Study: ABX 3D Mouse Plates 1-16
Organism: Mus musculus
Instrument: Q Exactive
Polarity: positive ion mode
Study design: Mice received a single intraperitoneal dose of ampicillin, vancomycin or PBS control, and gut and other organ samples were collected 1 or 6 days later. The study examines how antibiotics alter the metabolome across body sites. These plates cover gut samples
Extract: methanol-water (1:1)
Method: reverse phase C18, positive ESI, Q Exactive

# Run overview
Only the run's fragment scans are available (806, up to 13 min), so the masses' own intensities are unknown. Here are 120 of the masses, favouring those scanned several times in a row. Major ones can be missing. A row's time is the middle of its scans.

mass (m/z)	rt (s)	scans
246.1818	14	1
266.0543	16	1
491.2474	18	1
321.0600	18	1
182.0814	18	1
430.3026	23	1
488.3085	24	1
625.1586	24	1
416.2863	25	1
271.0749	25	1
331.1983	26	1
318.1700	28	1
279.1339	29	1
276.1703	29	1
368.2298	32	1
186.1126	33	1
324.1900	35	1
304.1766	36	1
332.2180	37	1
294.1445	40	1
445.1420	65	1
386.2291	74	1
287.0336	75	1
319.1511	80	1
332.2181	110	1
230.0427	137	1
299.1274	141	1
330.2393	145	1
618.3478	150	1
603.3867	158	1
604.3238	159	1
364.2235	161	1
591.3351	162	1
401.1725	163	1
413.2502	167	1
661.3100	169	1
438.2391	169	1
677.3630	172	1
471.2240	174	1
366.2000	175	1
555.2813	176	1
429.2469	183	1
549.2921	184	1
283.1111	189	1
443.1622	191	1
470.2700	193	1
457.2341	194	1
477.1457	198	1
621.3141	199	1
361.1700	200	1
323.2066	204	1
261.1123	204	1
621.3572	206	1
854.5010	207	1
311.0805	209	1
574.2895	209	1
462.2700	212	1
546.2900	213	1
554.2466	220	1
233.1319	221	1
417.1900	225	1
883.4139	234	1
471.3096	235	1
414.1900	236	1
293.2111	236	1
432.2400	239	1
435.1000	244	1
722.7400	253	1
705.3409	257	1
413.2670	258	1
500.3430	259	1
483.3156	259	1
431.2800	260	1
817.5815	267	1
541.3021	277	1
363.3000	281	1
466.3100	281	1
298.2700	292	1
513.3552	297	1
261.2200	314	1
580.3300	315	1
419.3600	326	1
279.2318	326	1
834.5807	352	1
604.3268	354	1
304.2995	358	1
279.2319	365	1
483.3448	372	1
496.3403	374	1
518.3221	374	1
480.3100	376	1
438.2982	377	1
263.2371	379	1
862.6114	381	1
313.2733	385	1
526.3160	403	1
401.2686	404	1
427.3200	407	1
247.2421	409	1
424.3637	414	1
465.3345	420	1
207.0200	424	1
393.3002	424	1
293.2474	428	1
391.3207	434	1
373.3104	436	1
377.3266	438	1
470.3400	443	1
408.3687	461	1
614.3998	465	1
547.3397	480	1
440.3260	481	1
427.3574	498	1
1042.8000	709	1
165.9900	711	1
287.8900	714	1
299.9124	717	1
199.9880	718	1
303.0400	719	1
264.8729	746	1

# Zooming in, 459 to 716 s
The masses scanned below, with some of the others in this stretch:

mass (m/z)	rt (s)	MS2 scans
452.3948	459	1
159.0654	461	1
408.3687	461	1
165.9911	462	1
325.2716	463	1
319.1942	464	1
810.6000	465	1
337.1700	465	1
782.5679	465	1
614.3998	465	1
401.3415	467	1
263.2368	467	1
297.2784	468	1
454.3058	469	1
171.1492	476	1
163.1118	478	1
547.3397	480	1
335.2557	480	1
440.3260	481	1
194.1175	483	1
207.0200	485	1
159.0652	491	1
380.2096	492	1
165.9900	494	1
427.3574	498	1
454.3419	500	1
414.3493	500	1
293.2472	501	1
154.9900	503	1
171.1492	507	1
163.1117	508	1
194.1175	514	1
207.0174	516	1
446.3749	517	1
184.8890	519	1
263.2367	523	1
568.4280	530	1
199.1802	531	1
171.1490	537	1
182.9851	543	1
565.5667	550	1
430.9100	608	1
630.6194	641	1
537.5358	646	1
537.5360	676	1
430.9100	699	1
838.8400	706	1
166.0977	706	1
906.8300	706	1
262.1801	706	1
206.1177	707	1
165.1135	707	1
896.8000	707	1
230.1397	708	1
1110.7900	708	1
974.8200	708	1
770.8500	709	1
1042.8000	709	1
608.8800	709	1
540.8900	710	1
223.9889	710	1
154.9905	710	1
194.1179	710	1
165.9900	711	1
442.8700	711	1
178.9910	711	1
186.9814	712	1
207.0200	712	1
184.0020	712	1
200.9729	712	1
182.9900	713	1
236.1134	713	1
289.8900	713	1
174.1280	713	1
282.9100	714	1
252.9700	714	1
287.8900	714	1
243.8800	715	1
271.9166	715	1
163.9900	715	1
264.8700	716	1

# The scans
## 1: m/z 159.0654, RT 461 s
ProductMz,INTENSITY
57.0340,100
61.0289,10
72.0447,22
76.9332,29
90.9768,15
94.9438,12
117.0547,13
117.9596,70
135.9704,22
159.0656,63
Ion formula probably C7H11O4+.

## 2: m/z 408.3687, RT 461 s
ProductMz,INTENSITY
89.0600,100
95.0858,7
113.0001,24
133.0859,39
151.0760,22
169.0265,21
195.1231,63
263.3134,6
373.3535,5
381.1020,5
Ion formula probably C22H50NO5+. (p = 0.66). Class: Organooxygen compounds.
Peak assignments:
  m/z 195.1231 C8H19O5+
  m/z 95.0858 C7H11+
Structure candidates for C22H46O5 [M+NH4]+, most likely first:
  2-[2-[2-(2-tetradecoxyethoxy)ethoxy]ethoxy]ethanol, CCCCCCCCCCCCCCOCCOCCOCCOCCO (28%)
  CCCCCCCCCCCCC(C)OCCOCCOCCOCCO (in silico) (3%)
  other (69%)

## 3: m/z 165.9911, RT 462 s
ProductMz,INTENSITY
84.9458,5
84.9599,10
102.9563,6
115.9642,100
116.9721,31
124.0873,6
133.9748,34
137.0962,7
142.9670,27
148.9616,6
Likely inorganic or metal-containing ion. (p = 0.80)

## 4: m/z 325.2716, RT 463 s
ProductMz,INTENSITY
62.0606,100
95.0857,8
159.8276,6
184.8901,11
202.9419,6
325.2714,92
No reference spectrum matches. No confident formula. Fragments with one fitting formula: 95.0857 C7H11+, 62.0606 C2H8NO+.

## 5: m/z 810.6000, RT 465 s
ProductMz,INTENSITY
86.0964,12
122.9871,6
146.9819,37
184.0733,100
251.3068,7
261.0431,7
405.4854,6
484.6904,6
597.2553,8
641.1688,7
Probably PC 38:4, C46H84NO8P, as [M+H]+. This scan alone may not settle the call. (p = 0.83).
Peak assignments:
  m/z 184.0733 C5H15NO4P+
  m/z 86.0964 C5H12N+

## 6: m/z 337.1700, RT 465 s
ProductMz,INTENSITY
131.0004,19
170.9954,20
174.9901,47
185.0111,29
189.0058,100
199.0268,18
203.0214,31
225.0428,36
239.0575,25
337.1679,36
Reads as nickel adduct ion (NiC15H35O2S+). (p = 0.66)

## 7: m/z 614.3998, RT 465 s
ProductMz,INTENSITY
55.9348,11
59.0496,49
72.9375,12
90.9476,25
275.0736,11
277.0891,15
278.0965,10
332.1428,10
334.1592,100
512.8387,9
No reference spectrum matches. No confident formula. Fragments with one fitting formula: 59.0496 C3H7O+.

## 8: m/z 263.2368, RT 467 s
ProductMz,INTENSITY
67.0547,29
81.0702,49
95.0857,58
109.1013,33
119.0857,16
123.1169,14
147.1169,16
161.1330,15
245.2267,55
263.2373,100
Composition C18H31O+; not identified further. (p = 1.00). Class: Fatty Acyls.
Peak assignments:
  m/z 263.2373 C18H31O+ (precursor)
  m/z 245.2267 C18H29+ (H2O lost)
  m/z 161.1330 C12H17+
  m/z 147.1169 C11H15+
  m/z 123.1169 C9H15+
  m/z 119.0857 C9H11+
  m/z 109.1013 C8H13+
  m/z 95.0857 C7H11+
  m/z 81.0702 C6H9+
  m/z 67.0547 C5H7+

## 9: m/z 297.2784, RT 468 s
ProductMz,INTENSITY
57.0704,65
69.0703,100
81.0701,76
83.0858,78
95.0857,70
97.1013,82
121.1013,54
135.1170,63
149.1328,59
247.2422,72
A weak lead: FA 18:1 methyl ester, C19H36O2, [M+H]+. (p = 0.65).
Peak assignments:
  m/z 247.2422 C18H31+
  m/z 149.1328 C11H17+
  m/z 135.1170 C10H15+
  m/z 121.1013 C9H13+
  m/z 97.1013 C7H13+
  m/z 95.0857 C7H11+
  m/z 83.0858 C6H11+
  m/z 81.0701 C6H9+
  m/z 69.0703 C5H9+
  m/z 57.0704 C4H9+

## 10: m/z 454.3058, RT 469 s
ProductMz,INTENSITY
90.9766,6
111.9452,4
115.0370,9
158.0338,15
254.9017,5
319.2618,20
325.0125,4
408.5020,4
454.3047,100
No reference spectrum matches. Tentative formulas, best first: C23H46NNaO4P+ 0.12.

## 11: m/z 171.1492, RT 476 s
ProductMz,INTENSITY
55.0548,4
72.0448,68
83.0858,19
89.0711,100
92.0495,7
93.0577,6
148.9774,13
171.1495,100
Tentatively 3-Cyclohexyl-1,1-dimethylurea, CN(C)C(=O)NC1CCCCC1 (C9H18N2O, [M+H]+). (p = 0.58).
Peak assignments:
  m/z 171.1495 C9H19N2O+ (precursor)
  m/z 92.0495 C6H6N+
  m/z 89.0711 C3H9N2O+ (C6H10 lost)
  m/z 83.0858 C6H11+ (C3H8N2O lost)
  m/z 72.0448 C3H6NO+ (C6H13N lost)
Structure candidates for C9H18N2O [M+H]+, most likely first:
  3-Cyclohexyl-1,1-dimethylurea, CN(C)C(=O)NC1CCCCC1 (58%)
  other (42%)

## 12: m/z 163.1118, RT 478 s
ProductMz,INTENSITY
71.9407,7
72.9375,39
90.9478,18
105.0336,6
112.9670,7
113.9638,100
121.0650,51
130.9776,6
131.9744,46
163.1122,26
Ion formula probably C11H15O+. Much of the strong signal is not assigned to this ion.

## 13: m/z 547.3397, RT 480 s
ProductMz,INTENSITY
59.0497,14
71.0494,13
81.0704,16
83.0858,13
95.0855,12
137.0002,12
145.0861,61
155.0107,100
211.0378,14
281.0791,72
C28H52O8P+; most likely C28H51O8P as [M+H]+. No structure assigned. (p = 0.83). Class: Glycerophospholipids.
Peak assignments:
  m/z 281.0791 C10H18O7P+
  m/z 211.0378 C6H12O6P+
  m/z 155.0107 C3H8O5P+
  m/z 145.0861 C7H13O3+
  m/z 137.0002 C3H6O4P+
  m/z 95.0855 C7H11+
  m/z 83.0858 C6H11+
  m/z 81.0704 C6H9+
  m/z 71.0494 C4H7O+
  m/z 59.0497 C3H7O+

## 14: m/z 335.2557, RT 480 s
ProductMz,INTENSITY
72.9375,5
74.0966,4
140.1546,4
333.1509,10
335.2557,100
Composition C19H36NaO3+; not identified further. This ion alone may not settle the call.

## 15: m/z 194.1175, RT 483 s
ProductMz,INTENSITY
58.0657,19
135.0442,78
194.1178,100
Tentatively (4-carboxyphenyl)methyl-trimethylazanium, C[N+](C)(C)Cc1ccc(C(=O)O)cc1 (C11H16NO2, [M]+). (p = 0.58).
Peak assignments:
  m/z 194.1178 C11H16NO2+ (precursor)
  m/z 135.0442 C8H7O2+ (C3H9N lost)
  m/z 58.0657 C3H8N+
Structure candidates for C11H16NO2 [M]+, most likely first:
  (4-carboxyphenyl)methyl-trimethylazanium, C[N+](C)(C)Cc1ccc(C(=O)O)cc1 (58%)
  (3-carboxyphenyl)methyl-trimethylazanium, C[N+](C)(C)Cc1cccc(C(=O)O)c1 (6%)
  other (36%)

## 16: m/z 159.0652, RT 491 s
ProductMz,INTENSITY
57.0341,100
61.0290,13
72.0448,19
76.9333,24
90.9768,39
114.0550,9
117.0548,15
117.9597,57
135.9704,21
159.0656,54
Ion formula probably C7H11O4+.

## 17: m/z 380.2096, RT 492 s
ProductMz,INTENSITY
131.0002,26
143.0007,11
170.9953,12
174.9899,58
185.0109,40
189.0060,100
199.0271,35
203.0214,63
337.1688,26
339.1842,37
Likely metal adduct ion. (p = 0.57)

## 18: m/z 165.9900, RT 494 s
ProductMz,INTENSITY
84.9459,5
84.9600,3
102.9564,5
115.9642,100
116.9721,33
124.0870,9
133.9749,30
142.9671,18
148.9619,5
Likely inorganic or metal-containing ion. (p = 0.80)

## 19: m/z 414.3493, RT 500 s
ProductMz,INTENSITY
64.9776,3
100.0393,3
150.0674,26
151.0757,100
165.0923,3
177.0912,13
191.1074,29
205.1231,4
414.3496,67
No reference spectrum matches. Tentative formulas, best first: C24H49NO2P+ 0.16.

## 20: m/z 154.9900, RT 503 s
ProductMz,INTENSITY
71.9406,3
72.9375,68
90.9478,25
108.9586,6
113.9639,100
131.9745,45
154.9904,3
Likely inorganic or metal-containing ion. (p = 0.80)

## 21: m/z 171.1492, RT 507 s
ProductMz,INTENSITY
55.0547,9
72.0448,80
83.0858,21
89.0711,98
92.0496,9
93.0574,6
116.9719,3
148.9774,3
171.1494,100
Tentatively 3-Cyclohexyl-1,1-dimethylurea, CN(C)C(=O)NC1CCCCC1 (C9H18N2O, [M+H]+). (p = 0.58).
Peak assignments:
  m/z 171.1494 C9H19N2O+ (precursor)
  m/z 92.0496 C6H6N+
  m/z 89.0711 C3H9N2O+ (C6H10 lost)
  m/z 83.0858 C6H11+ (C3H8N2O lost)
  m/z 72.0448 C3H6NO+ (C6H13N lost)
  m/z 55.0547 C4H7+
Structure candidates for C9H18N2O [M+H]+, most likely first:
  3-Cyclohexyl-1,1-dimethylurea, CN(C)C(=O)NC1CCCCC1 (58%)
  other (42%)

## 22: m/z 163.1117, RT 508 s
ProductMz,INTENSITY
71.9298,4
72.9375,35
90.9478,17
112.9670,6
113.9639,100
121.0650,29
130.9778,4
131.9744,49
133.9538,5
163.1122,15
Likely inorganic or metal-containing ion. (p = 0.80)

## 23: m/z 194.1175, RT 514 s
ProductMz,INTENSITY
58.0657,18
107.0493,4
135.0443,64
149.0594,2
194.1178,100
Tentatively (4-carboxyphenyl)methyl-trimethylazanium, C[N+](C)(C)Cc1ccc(C(=O)O)cc1 (C11H16NO2, [M]+). (p = 0.58).
Peak assignments:
  m/z 194.1178 C11H16NO2+ (precursor)
  m/z 135.0443 C8H7O2+ (C3H9N lost)
  m/z 107.0493 C7H7O+ (C4H9NO lost)
  m/z 58.0657 C3H8N+
Structure candidates for C11H16NO2 [M]+, most likely first:
  (4-carboxyphenyl)methyl-trimethylazanium, C[N+](C)(C)Cc1ccc(C(=O)O)cc1 (58%)
  (3-carboxyphenyl)methyl-trimethylazanium, C[N+](C)(C)Cc1cccc(C(=O)O)c1 (6%)
  other (36%)

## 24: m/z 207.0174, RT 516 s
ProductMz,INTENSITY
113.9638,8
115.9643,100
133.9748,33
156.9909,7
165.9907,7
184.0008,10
Likely inorganic or metal-containing ion. This scan alone may not settle the call. (p = 0.76)

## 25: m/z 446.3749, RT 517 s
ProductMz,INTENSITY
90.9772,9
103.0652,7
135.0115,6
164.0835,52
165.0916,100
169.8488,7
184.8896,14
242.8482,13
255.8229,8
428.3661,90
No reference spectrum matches. Tentative formulas, best first: C27H48N3O2+ 0.91. If right, neutral C27H47N3O2, [M+H]+. If C27H48N3O2+: fragments: 428.3661 C27H46N3O+, 165.0916 C10H13O2+. Precursor loses H2O to 428.3661.

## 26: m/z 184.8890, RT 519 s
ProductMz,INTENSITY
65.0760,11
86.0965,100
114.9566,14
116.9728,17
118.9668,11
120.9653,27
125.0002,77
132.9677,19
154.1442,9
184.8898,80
Likely inorganic or metal-containing ion. This scan alone may not settle the call. (p = 0.78)

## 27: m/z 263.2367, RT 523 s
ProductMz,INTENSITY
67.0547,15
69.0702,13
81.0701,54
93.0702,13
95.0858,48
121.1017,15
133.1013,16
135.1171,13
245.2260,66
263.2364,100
Composition C18H31O+; not identified further. (p = 1.00). Class: Fatty Acyls.
Peak assignments:
  m/z 263.2364 C18H31O+ (precursor)
  m/z 245.2260 C18H29+ (H2O lost)
  m/z 135.1171 C10H15+
  m/z 133.1013 C10H13+
  m/z 121.1017 C9H13+
  m/z 95.0858 C7H11+
  m/z 93.0702 C7H9+
  m/z 81.0701 C6H9+
  m/z 69.0702 C5H9+
  m/z 67.0547 C5H7+

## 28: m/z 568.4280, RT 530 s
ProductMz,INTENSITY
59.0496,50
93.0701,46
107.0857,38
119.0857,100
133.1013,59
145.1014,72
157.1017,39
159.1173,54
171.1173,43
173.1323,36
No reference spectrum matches. Tentative formulas, best first: C36H59NO2P+ 0.16. Fragments with one fitting formula: 173.1323 C13H17+, 171.1173 C13H15+, 159.1173 C12H15+, 157.1017 C12H13+, 145.1014 C11H13+, 133.1013 C10H13+, 119.0857 C9H11+, 107.0857 C8H11+, 93.0701 C7H9+, 59.0496 C3H7O+.

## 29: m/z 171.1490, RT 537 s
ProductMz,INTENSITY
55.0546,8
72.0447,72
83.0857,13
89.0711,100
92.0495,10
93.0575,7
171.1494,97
Tentatively 3-Cyclohexyl-1,1-dimethylurea, CN(C)C(=O)NC1CCCCC1 (C9H18N2O, [M+H]+). (p = 0.58).
Peak assignments:
  m/z 171.1494 C9H19N2O+ (precursor)
  m/z 92.0495 C6H6N+
  m/z 89.0711 C3H9N2O+ (C6H10 lost)
  m/z 83.0857 C6H11+ (C3H8N2O lost)
  m/z 72.0447 C3H6NO+ (C6H13N lost)
  m/z 55.0546 C4H7+
Structure candidates for C9H18N2O [M+H]+, most likely first:
  3-Cyclohexyl-1,1-dimethylurea, CN(C)C(=O)NC1CCCCC1 (58%)
  other (42%)

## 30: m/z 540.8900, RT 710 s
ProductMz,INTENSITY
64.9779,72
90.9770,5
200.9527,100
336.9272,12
Likely inorganic or metal-containing ion. (p = 0.80)

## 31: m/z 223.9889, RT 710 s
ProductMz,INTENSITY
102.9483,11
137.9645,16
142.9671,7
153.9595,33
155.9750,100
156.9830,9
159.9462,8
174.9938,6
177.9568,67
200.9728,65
Likely inorganic or metal-containing ion. (p = 0.80)

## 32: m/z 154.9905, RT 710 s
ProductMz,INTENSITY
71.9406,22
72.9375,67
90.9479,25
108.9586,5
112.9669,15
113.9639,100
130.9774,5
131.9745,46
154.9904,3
Likely inorganic or metal-containing ion. (p = 0.80)

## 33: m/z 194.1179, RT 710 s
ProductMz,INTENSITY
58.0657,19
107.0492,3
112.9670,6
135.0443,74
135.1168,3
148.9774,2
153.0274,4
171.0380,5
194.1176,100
Tentatively (4-carboxyphenyl)methyl-trimethylazanium, C[N+](C)(C)Cc1ccc(C(=O)O)cc1 (C11H16NO2, [M]+). (p = 0.56).
Peak assignments:
  m/z 194.1176 C11H16NO2+ (precursor)
  m/z 135.0443 C8H7O2+ (C3H9N lost)
  m/z 107.0492 C7H7O+ (C4H9NO lost)
  m/z 58.0657 C3H8N+
Structure candidates for C11H16NO2 [M]+, most likely first:
  (4-carboxyphenyl)methyl-trimethylazanium, C[N+](C)(C)Cc1ccc(C(=O)O)cc1 (56%)
  (3-carboxyphenyl)methyl-trimethylazanium, C[N+](C)(C)Cc1cccc(C(=O)O)c1 (6%)
  other (38%)

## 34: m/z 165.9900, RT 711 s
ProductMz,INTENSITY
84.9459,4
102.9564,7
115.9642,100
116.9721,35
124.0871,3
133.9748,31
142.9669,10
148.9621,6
Likely inorganic or metal-containing ion. (p = 0.80)

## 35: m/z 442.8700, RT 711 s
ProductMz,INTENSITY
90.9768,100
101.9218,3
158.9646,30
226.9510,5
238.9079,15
Likely inorganic or metal-containing ion. (p = 0.80)

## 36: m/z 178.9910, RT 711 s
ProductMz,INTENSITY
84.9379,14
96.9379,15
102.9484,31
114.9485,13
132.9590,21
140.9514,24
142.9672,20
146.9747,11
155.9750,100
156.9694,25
Likely inorganic or metal-containing ion. (p = 0.80)

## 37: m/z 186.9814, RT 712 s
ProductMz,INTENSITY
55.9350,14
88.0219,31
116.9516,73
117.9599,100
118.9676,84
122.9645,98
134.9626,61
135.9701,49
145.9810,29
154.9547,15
Likely inorganic or metal-containing ion. (p = 0.80)

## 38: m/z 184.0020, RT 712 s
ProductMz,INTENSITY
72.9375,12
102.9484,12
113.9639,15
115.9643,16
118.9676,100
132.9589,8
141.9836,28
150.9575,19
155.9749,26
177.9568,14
Likely inorganic or metal-containing ion. (p = 0.80)

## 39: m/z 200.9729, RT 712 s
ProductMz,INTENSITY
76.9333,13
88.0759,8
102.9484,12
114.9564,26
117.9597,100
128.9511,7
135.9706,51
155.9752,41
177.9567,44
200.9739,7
Likely inorganic or metal-containing ion. (p = 0.80)

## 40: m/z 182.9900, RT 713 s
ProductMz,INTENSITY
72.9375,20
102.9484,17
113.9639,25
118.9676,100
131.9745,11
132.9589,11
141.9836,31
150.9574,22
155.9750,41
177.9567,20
Likely inorganic or metal-containing ion. (p = 0.80)

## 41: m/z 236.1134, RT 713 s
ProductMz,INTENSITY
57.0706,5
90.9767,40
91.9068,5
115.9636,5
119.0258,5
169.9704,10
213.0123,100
Likely inorganic or metal-containing ion. This scan alone may not settle the call. (p = 0.78)

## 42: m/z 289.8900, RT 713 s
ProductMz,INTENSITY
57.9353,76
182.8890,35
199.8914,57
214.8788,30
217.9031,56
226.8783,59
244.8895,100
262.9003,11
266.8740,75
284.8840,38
Likely inorganic or metal-containing ion. (p = 0.80)

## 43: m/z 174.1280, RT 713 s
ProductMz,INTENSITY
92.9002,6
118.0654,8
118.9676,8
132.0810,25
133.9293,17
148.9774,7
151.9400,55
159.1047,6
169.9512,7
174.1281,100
Composition C12H16N+; not identified further.

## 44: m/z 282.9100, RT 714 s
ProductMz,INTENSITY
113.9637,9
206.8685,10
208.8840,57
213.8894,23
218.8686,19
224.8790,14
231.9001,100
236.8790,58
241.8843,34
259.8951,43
Likely inorganic or metal-containing ion. (p = 0.80)

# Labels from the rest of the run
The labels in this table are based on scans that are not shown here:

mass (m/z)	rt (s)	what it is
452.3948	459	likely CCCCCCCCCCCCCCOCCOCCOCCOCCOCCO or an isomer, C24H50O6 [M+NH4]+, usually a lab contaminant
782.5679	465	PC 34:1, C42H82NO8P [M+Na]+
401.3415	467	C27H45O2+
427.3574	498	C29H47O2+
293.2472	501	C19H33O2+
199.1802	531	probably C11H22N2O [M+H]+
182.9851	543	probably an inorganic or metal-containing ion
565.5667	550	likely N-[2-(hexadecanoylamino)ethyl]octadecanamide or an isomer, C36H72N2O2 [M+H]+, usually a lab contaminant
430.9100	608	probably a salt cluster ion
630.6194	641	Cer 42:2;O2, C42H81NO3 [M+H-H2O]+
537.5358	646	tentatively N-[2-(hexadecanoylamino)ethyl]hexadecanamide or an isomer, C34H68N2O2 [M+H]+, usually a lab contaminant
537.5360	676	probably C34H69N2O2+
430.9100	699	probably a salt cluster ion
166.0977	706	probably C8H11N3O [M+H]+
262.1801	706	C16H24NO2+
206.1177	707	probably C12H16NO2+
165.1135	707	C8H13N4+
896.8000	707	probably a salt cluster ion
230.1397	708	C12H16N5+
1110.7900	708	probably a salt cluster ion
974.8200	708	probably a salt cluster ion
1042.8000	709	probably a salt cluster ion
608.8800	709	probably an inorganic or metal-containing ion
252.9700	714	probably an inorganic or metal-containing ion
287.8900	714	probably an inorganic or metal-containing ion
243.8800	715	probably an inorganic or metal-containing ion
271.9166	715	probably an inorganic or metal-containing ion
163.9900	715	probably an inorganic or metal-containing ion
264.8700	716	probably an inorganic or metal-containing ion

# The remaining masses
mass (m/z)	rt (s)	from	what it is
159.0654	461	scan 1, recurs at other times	tentatively C7H11O4+ (perhaps background, or a peak's tail)
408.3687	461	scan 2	tentatively C22H50NO5+
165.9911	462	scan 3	probably an inorganic or metal-containing ion
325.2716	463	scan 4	no label
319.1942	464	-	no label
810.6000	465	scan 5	likely PC 38:4, C46H84NO8P [M+H]+
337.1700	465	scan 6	probably a nickel adduct ion
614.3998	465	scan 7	no label
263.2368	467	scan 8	C18H31O+
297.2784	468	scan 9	tentatively FA 18:1 methyl ester, C19H36O2 [M+H]+
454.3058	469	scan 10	no label
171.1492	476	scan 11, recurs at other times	tentatively 3-Cyclohexyl-1,1-dimethylurea, C9H18N2O [M+H]+ (perhaps background, or a peak's tail)
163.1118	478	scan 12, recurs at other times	tentatively C11H15O+ (the spectrum may be mixed) (perhaps background, or a peak's tail)
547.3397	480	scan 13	probably C28H51O8P [M+H]+
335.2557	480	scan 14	probably C19H36NaO3+
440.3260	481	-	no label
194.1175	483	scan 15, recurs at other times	tentatively (4-carboxyphenyl)methyl-trimethylazanium, C11H16NO2 [M]+, usually a lab contaminant (perhaps background, or a peak's tail)
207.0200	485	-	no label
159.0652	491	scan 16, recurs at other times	tentatively C7H11O4+ (perhaps background, or a peak's tail)
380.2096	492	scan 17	probably a metal adduct ion
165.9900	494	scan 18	probably an inorganic or metal-containing ion
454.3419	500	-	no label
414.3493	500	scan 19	no label
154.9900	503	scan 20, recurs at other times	probably an inorganic or metal-containing ion (perhaps background, or a peak's tail)
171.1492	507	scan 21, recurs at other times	tentatively 3-Cyclohexyl-1,1-dimethylurea, C9H18N2O [M+H]+ (perhaps background, or a peak's tail)
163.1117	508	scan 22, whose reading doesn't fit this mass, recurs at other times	no label (perhaps background, or a peak's tail)
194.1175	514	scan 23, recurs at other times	tentatively (4-carboxyphenyl)methyl-trimethylazanium, C11H16NO2 [M]+, usually a lab contaminant (perhaps background, or a peak's tail)
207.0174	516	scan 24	probably an inorganic or metal-containing ion
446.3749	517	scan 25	no label
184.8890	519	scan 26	probably an inorganic or metal-containing ion
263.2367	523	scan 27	C18H31O+
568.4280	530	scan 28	no label
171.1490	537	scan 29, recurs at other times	tentatively 3-Cyclohexyl-1,1-dimethylurea, C9H18N2O [M+H]+ (perhaps background, or a peak's tail)
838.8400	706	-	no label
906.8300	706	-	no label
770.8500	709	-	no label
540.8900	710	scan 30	probably an inorganic or metal-containing ion
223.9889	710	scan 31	probably an inorganic or metal-containing ion
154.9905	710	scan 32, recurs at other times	probably an inorganic or metal-containing ion (perhaps background, or a peak's tail)
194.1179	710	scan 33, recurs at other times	tentatively (4-carboxyphenyl)methyl-trimethylazanium, C11H16NO2 [M]+, usually a lab contaminant (perhaps background, or a peak's tail)
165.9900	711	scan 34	probably an inorganic or metal-containing ion
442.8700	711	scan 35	probably an inorganic or metal-containing ion
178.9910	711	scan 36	probably an inorganic or metal-containing ion
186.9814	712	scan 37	probably an inorganic or metal-containing ion
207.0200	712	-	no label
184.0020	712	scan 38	probably an inorganic or metal-containing ion
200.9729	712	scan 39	probably an inorganic or metal-containing ion
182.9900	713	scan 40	probably an inorganic or metal-containing ion
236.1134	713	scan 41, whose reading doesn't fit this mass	no label
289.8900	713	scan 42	probably an inorganic or metal-containing ion
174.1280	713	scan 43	probably C12H16N+
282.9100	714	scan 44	probably an inorganic or metal-containing ion